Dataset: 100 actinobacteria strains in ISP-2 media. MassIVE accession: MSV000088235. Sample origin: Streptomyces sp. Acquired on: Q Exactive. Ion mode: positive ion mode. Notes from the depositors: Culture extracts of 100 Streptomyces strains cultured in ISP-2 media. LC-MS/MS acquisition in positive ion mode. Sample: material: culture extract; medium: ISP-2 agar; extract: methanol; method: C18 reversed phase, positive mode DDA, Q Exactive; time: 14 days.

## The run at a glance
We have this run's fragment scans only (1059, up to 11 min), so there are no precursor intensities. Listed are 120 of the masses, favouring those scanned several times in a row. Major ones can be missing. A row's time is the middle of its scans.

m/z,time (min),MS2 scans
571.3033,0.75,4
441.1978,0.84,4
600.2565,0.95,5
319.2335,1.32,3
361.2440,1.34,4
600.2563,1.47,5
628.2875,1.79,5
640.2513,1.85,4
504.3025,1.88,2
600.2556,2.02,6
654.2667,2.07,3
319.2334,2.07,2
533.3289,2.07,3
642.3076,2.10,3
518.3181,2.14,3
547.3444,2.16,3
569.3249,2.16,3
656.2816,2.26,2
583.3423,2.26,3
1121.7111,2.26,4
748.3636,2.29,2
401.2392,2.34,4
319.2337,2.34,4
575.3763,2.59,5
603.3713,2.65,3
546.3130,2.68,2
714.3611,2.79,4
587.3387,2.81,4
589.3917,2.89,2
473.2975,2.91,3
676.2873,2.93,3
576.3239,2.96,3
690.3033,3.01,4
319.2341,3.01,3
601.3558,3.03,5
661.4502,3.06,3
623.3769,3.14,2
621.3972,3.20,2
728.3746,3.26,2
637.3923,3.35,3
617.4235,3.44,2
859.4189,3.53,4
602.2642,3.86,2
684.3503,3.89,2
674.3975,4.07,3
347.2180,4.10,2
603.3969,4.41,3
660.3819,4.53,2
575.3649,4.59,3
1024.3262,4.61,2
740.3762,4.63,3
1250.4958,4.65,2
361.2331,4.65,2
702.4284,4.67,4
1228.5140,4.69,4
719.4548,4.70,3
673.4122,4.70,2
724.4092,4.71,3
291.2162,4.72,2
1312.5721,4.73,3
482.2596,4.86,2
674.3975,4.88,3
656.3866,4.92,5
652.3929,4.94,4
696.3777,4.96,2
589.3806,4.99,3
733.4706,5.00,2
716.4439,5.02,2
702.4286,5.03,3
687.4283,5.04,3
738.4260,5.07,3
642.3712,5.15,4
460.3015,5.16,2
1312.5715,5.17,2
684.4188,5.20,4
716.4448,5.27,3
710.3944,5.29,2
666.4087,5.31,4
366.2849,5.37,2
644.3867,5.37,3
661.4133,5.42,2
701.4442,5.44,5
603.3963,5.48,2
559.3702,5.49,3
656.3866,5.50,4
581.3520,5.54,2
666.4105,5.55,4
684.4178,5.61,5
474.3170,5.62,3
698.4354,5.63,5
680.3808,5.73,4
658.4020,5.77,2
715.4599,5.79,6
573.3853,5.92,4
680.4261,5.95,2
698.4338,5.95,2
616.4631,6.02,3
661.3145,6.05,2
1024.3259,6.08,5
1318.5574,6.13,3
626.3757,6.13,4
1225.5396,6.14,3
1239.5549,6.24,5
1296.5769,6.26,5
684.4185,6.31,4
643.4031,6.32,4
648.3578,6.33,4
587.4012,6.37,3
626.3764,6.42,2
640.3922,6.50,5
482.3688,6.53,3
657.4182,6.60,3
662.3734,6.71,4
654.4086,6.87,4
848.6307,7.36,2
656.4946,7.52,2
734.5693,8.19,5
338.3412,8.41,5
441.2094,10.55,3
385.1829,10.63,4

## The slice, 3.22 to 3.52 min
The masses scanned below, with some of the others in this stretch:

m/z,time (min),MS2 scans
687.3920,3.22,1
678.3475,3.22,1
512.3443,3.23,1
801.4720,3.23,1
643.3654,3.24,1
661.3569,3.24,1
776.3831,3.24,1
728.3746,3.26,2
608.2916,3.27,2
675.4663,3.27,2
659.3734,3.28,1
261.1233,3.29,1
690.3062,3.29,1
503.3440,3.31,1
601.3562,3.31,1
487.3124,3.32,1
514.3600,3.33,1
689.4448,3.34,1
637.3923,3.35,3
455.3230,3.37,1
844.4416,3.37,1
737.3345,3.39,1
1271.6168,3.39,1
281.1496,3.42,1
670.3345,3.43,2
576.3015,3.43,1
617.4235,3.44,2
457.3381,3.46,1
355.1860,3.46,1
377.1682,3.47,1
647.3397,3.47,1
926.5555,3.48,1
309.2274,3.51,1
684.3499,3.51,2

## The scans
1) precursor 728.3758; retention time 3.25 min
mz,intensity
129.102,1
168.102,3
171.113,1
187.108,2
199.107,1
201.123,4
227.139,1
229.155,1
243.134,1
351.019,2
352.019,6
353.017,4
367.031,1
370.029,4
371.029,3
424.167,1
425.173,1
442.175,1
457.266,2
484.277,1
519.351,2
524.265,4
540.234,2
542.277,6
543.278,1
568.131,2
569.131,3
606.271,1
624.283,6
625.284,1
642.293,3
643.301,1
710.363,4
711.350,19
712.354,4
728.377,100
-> Neutral losses: NH3 to 711.350. By mass alone: 171.113 C8H15N2O2+, 129.102 C6H13N2O+. Ranked ion formulas (unconfirmed): C38H54N3O11+ 0.44; C39H58N3O6S2+ 0.18.

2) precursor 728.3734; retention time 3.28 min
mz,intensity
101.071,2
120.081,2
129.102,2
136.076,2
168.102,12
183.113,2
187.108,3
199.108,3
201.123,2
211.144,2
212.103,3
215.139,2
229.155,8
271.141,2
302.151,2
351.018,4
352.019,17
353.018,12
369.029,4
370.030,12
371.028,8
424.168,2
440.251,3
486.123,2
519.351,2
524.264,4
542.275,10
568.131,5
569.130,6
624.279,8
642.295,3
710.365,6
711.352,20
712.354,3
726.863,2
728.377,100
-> Neutral losses: H2O to 710.365. By mass alone: 136.076 C8H10NO+, 129.102 C6H13N2O+, 120.081 C8H10N+, 101.071 C4H9N2O+.

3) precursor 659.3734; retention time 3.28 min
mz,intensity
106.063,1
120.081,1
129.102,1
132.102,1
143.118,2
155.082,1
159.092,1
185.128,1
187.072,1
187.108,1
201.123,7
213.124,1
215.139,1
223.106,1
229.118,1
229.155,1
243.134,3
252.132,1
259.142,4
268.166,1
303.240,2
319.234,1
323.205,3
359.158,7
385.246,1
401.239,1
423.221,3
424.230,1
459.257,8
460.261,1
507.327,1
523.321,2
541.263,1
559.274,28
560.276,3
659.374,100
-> Likely legonoxamine A, NCCCCCN(O)C(=O)CCC(=O)NCCCCCN(O)C(=O)CCC(=O)NCCCCCN(O)C(=O)Cc1ccccc1 (C31H52N6O8, [M+Na]+).
Candidates for C31H52N6O8 [M+Na]+, with the chance of each: legonoxamine A, NCCCCCN(O)C(=O)CCC(=O)NCCCCCN(O)C(=O)CCC(=O)NCCCCCN(O)C(=O)Cc1ccccc1: 75%; not listed: 25%
Peaks: 659.374 = C31H52N6NaO8+ precursor; 559.274 = C26H40N4NaO8+; 541.263 = C26H38N4NaO7+; 523.321 = C23H44N6NaO6+; 424.230 = C20H35NNaO7+; 319.234 = C14H31N4O4+; 259.142 = C13H20N2NaO2+; 229.155 = C11H21N2O3+; 159.092 = C10H11N2+; 155.082 = C7H11N2O2+; 143.118 = C7H15N2O+; 132.102 = C6H14NO2+; 129.102 = C6H13N2O+

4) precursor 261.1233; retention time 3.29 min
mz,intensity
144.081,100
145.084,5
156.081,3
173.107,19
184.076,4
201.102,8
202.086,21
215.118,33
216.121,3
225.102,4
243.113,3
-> Ion C14H17N2O3+, likely [M+H]+ of C14H16N2O3; structure open.
Peaks: 215.118 = C13H15N2O+ loss of CH2O2; 202.086 = C12H12NO2+ loss of C2H5NO; 201.102 = C12H13N2O+ loss of C2H4O2; 173.107 = C11H13N2+ loss of C3H4O3; 144.081 = C10H10N+

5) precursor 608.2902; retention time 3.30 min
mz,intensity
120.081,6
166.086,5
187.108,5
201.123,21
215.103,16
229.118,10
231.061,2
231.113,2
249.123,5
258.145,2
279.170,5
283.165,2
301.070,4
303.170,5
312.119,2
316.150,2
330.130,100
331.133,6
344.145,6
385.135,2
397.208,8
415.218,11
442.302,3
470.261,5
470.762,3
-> Ion C28H42N5O10+, likely [M+H]+ of C28H41N5O10; structure open. Class: Carboxylic acids and derivatives.
Peaks: 470.261 = C21H36N5O7+; 415.218 = C18H31N4O7+; 344.145 = C14H22N3O7+; 330.130 = C13H20N3O7+; 303.170 = C17H23N2O3+; 279.170 = C15H23N2O3+; 249.123 = C13H17N2O3+; 229.118 = C10H17N2O4+; 215.103 = C9H15N2O4+; 187.108 = C8H15N2O3+; 166.086 = C9H12NO2+; 120.081 = C8H10N+

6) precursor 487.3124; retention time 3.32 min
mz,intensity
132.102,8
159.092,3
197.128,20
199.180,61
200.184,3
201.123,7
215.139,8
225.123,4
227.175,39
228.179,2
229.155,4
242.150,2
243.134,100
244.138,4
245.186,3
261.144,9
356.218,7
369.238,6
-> Ion C23H43N4O7+, likely [M+H]+ of C23H42N4O7; structure open.
Peaks: 369.238 = C19H33N2O5+; 356.218 = C17H30N3O5+; 261.144 = C11H21N2O5+; 243.134 = C11H19N2O4+; 227.175 = C12H23N2O2+; 215.139 = C10H19N2O3+; 199.180 = C11H23N2O+; 197.128 = C10H17N2O2+; 132.102 = C6H14NO2+

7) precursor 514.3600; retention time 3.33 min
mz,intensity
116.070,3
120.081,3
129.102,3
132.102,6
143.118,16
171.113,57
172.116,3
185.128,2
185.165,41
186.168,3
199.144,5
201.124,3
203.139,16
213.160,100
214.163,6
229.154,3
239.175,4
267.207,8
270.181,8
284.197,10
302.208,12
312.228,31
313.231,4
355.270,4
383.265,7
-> Ion C25H48N5O6+, likely [M+H]+ of C25H47N5O6; structure open.
Peaks: 383.265 = C19H35N4O4+; 312.228 = C16H30N3O3+; 302.208 = C14H28N3O4+; 284.197 = C14H26N3O3+; 270.181 = C13H24N3O3+; 267.207 = C15H27N2O2+; 213.160 = C11H21N2O2+; 203.139 = C9H19N2O3+; 199.144 = C10H19N2O2+; 185.165 = C10H21N2O+; 171.113 = C8H15N2O2+; 143.118 = C7H15N2O+; 132.102 = C6H14NO2+

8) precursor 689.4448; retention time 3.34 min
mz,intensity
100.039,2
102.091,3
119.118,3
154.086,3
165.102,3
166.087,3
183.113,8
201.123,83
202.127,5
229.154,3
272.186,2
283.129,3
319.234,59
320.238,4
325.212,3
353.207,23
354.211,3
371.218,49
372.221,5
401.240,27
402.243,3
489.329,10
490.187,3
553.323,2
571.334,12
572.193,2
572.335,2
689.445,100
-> Ion C32H61N6O10+, likely [M+H]+ of C32H60N6O10; structure open. Class: Fatty Acyls.
Candidates for C32H60N6O10 [M+H]+, with the chance of each: CC(CCCCC(=O)N(O)CCCCCNC(=O)CCC(=O)N(O)CCCCCNC(=O)CCC(=O)N(O)CCCCCN)CC(=O)O (in silico): 10%; CCC(CCCCC(=O)N(O)CCCCCNC(=O)CCC(=O)N(O)CCCCCNC(=O)CCC(=O)N(O)CCCCCN)C(=O)O (in silico): 10%; not listed: 80%
Peaks: 689.445 = C32H61N6O10+ precursor; 571.334 = C27H47N4O9+; 489.329 = C23H45N4O7+; 319.234 = C14H31N4O4+; 183.113 = C9H15N2O2+; 165.102 = C9H13N2O+

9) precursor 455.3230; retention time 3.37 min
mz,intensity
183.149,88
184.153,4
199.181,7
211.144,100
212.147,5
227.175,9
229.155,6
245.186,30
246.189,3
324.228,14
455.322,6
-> Ion C23H43N4O5+, likely [M+H]+ of C23H42N4O5; structure open.
Peaks: 455.322 = C23H43N4O5+ precursor; 324.228 = C17H30N3O3+; 245.186 = C12H25N2O3+; 229.155 = C11H21N2O3+; 227.175 = C12H23N2O2+; 211.144 = C11H19N2O2+; 199.181 = C11H23N2O+; 183.149 = C10H19N2O+

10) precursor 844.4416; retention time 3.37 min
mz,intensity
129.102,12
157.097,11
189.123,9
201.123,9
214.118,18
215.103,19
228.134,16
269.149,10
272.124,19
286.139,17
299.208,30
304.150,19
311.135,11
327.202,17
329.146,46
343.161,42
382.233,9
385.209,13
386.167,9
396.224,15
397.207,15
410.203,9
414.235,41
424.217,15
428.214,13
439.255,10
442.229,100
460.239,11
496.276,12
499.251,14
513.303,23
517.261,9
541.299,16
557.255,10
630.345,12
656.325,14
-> By mass alone: 157.097 C7H13N2O2+.

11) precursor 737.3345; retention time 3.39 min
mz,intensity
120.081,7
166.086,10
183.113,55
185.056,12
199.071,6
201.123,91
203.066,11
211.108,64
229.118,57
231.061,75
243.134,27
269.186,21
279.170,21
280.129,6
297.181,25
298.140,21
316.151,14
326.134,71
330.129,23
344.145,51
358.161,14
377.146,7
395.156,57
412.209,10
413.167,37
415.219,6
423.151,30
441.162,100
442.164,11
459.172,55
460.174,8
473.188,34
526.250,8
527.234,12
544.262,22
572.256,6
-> Tentative composition C33H49N6O13+.
Peaks: 572.256 = C24H38N5O11+; 544.262 = C23H38N5O10+; 527.234 = C23H35N4O10+; 473.188 = C19H29N4O10+; 459.172 = C18H27N4O10+; 412.209 = C19H30N3O7+; 358.161 = C15H24N3O7+; 344.145 = C14H22N3O7+; 326.134 = C14H20N3O6+; 316.151 = C13H22N3O6+; 298.140 = C13H20N3O5+; 280.129 = C13H18N3O4+; 279.170 = C15H23N2O3+; 269.186 = C14H25N2O3+; 243.134 = C11H19N2O4+; 231.061 = C8H11N2O6+; 229.118 = C10H17N2O4+; 211.108 = C10H15N2O3+; 203.066 = C7H11N2O5+; 199.071 = C8H11N2O4+; 185.056 = C7H9N2O4+; 183.113 = C9H15N2O2+; 166.086 = C9H12NO2+; 120.081 = C8H10N+

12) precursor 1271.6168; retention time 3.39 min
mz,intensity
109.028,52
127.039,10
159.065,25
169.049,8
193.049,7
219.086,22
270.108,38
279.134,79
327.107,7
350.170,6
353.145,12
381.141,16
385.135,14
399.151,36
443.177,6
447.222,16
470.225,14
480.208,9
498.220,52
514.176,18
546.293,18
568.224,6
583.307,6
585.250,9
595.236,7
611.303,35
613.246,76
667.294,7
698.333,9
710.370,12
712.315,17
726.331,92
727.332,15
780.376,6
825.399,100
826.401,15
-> By mass alone: 159.065 C7H11O4+, 109.028 C6H5O2+.

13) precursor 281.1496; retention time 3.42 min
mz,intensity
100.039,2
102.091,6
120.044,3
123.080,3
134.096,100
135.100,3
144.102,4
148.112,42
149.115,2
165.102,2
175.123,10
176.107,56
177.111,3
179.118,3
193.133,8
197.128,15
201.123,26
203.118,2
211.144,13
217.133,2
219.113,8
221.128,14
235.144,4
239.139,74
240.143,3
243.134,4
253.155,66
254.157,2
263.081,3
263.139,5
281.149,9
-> Ion formula C14H21N2O4+; adduct and structure open. Class: Carboxylic acids and derivatives.
Candidates for C14H20N2O4 [M+H]+, with the chance of each: CC(=O)NC(CCCCn1c(C)ccc1C=O)C(=O)O (in silico): 14%; CC(=O)NC1C=CC(CCC(NC(C)=O)C(=O)O)C=C1: 9%; CC(=O)NC(CCCCn1cccc1C(C)=O)C(=O)O (in silico): 4%; not listed: 73%
Peaks: 281.149 = C14H21N2O4+ precursor; 263.139 = C14H19N2O3+ loss of H2O; 253.155 = C13H21N2O3+ loss of CO; 239.139 = C12H19N2O3+ loss of C2H2O; 221.128 = C12H17N2O2+ loss of C2H4O2; 219.113 = C12H15N2O2+ loss of C2H6O2; 211.144 = C11H19N2O2+ loss of C3H2O2; 197.128 = C10H17N2O2+ loss of C4H4O2; 193.133 = C11H17N2O+ loss of C3H4O3; 176.107 = C11H14NO+; 175.123 = C11H15N2+; 148.112 = C10H14N+; 144.102 = C7H14NO2+; 134.096 = C9H12N+; 102.091 = C5H12NO+

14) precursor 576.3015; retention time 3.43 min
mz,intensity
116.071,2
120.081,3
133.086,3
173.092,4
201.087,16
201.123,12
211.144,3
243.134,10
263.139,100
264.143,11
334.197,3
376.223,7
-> Ion C28H42N5O8+, likely [M+H]+ of C28H41N5O8; structure open.
Candidates for C28H41N5O8 [M+H]+, with the chance of each: CCC(C)C(NC(=O)C(C)(C)NC(=O)C(N)CC(=O)O)C(=O)N1CCCC1C(=O)NC(Cc1ccccc1)C(=O)O (in silico): 14%; not listed: 86%
Peaks: 376.223 = C20H30N3O4+; 263.139 = C14H19N2O3+; 243.134 = C11H19N2O4+; 201.087 = C8H13N2O4+; 173.092 = C7H13N2O3+

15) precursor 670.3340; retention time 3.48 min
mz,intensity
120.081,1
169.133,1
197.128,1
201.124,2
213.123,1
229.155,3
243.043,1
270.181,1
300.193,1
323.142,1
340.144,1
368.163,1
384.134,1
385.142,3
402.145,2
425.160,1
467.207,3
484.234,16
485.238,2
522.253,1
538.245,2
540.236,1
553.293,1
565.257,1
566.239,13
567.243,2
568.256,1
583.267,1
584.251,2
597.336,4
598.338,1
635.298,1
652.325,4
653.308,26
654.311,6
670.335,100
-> Neutral losses: NH3 to 653.308, H2O to 652.325.

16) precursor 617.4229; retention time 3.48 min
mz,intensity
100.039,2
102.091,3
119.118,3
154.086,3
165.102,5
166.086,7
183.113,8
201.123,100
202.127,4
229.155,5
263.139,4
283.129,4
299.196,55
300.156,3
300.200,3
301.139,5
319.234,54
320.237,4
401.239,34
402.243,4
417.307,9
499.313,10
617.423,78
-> [M+H]+ of C29H56N6O8; a weak lead is CCCCCC(=O)N(O)CCCCCNC(=O)CCC(=O)N(O)CCCCCNC(=O)CCC(=O)N(O)CCCCCN or something close to it.
Candidates for C29H56N6O8 [M+H]+, with the chance of each: CCCCCC(=O)N(O)CCCCCNC(=O)CCC(=O)N(O)CCCCCNC(=O)CCC(=O)N(O)CCCCCN: 18%; not listed: 82%
Peaks: 617.423 = C29H57N6O8+ precursor; 499.313 = C24H43N4O7+; 417.307 = C20H41N4O5+; 401.239 = C18H33N4O6+; 319.234 = C14H31N4O4+; 301.139 = C13H21N2O6+; 283.129 = C13H19N2O5+; 229.155 = C11H21N2O3+; 183.113 = C9H15N2O2+; 166.086 = C9H12NO2+; 165.102 = C9H13N2O+

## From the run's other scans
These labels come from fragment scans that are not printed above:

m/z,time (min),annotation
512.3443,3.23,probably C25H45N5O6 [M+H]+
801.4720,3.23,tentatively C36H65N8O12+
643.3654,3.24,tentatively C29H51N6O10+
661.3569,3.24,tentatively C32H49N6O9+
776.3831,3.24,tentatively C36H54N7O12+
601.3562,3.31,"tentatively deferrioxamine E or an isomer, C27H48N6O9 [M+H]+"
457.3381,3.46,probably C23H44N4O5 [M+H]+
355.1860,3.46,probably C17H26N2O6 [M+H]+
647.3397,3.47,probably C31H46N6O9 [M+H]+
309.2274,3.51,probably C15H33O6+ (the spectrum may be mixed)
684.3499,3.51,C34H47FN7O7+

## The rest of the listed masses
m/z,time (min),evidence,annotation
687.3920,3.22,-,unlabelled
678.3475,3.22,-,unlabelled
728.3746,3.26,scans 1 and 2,unlabelled
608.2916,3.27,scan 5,probably C28H41N5O10 [M+H]+
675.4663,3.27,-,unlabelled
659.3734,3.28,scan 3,"likely legonoxamine A, C31H52N6O8 [M+Na]+"
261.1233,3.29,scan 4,probably C14H16N2O3 [M+H]+
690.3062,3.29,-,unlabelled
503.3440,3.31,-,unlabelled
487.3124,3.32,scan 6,probably C23H42N4O7 [M+H]+
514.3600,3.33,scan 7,probably C25H47N5O6 [M+H]+
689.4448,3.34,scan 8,probably C32H60N6O10 [M+H]+
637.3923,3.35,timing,probably [M+H]+ of the molecule that gives 659.3734 (likely legonoxamine A)
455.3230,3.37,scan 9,probably C23H42N4O5 [M+H]+
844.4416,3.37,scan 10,unlabelled
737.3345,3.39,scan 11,tentatively C33H49N6O13+
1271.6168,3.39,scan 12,unlabelled
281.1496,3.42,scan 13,C14H21N2O4+
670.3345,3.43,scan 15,unlabelled
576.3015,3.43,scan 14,probably C28H41N5O8 [M+H]+
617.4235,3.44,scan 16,"tentatively CCCCCC(=O)N(O)CCCCCNC(=O)CCC(=O)N(O)CCCCCNC(=O)CCC(=O)N(O)CCCCCN or an isomer, C29H56N6O8 [M+H]+"
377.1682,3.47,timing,probably [M+Na]+ of the molecule that gives 355.1860 (C17H26N2O6)
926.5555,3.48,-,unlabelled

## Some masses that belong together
- At 3.28 min, 2 masses probably come from one molecule, likely legonoxamine A (C31H52N6O8): 659.3734 [M+Na]+ and 637.3923 [M+H]+.
- At 3.46 min, 2 masses probably come from one molecule, C17H26N2O6: 355.1860 [M+H]+ and 377.1682 [M+Na]+.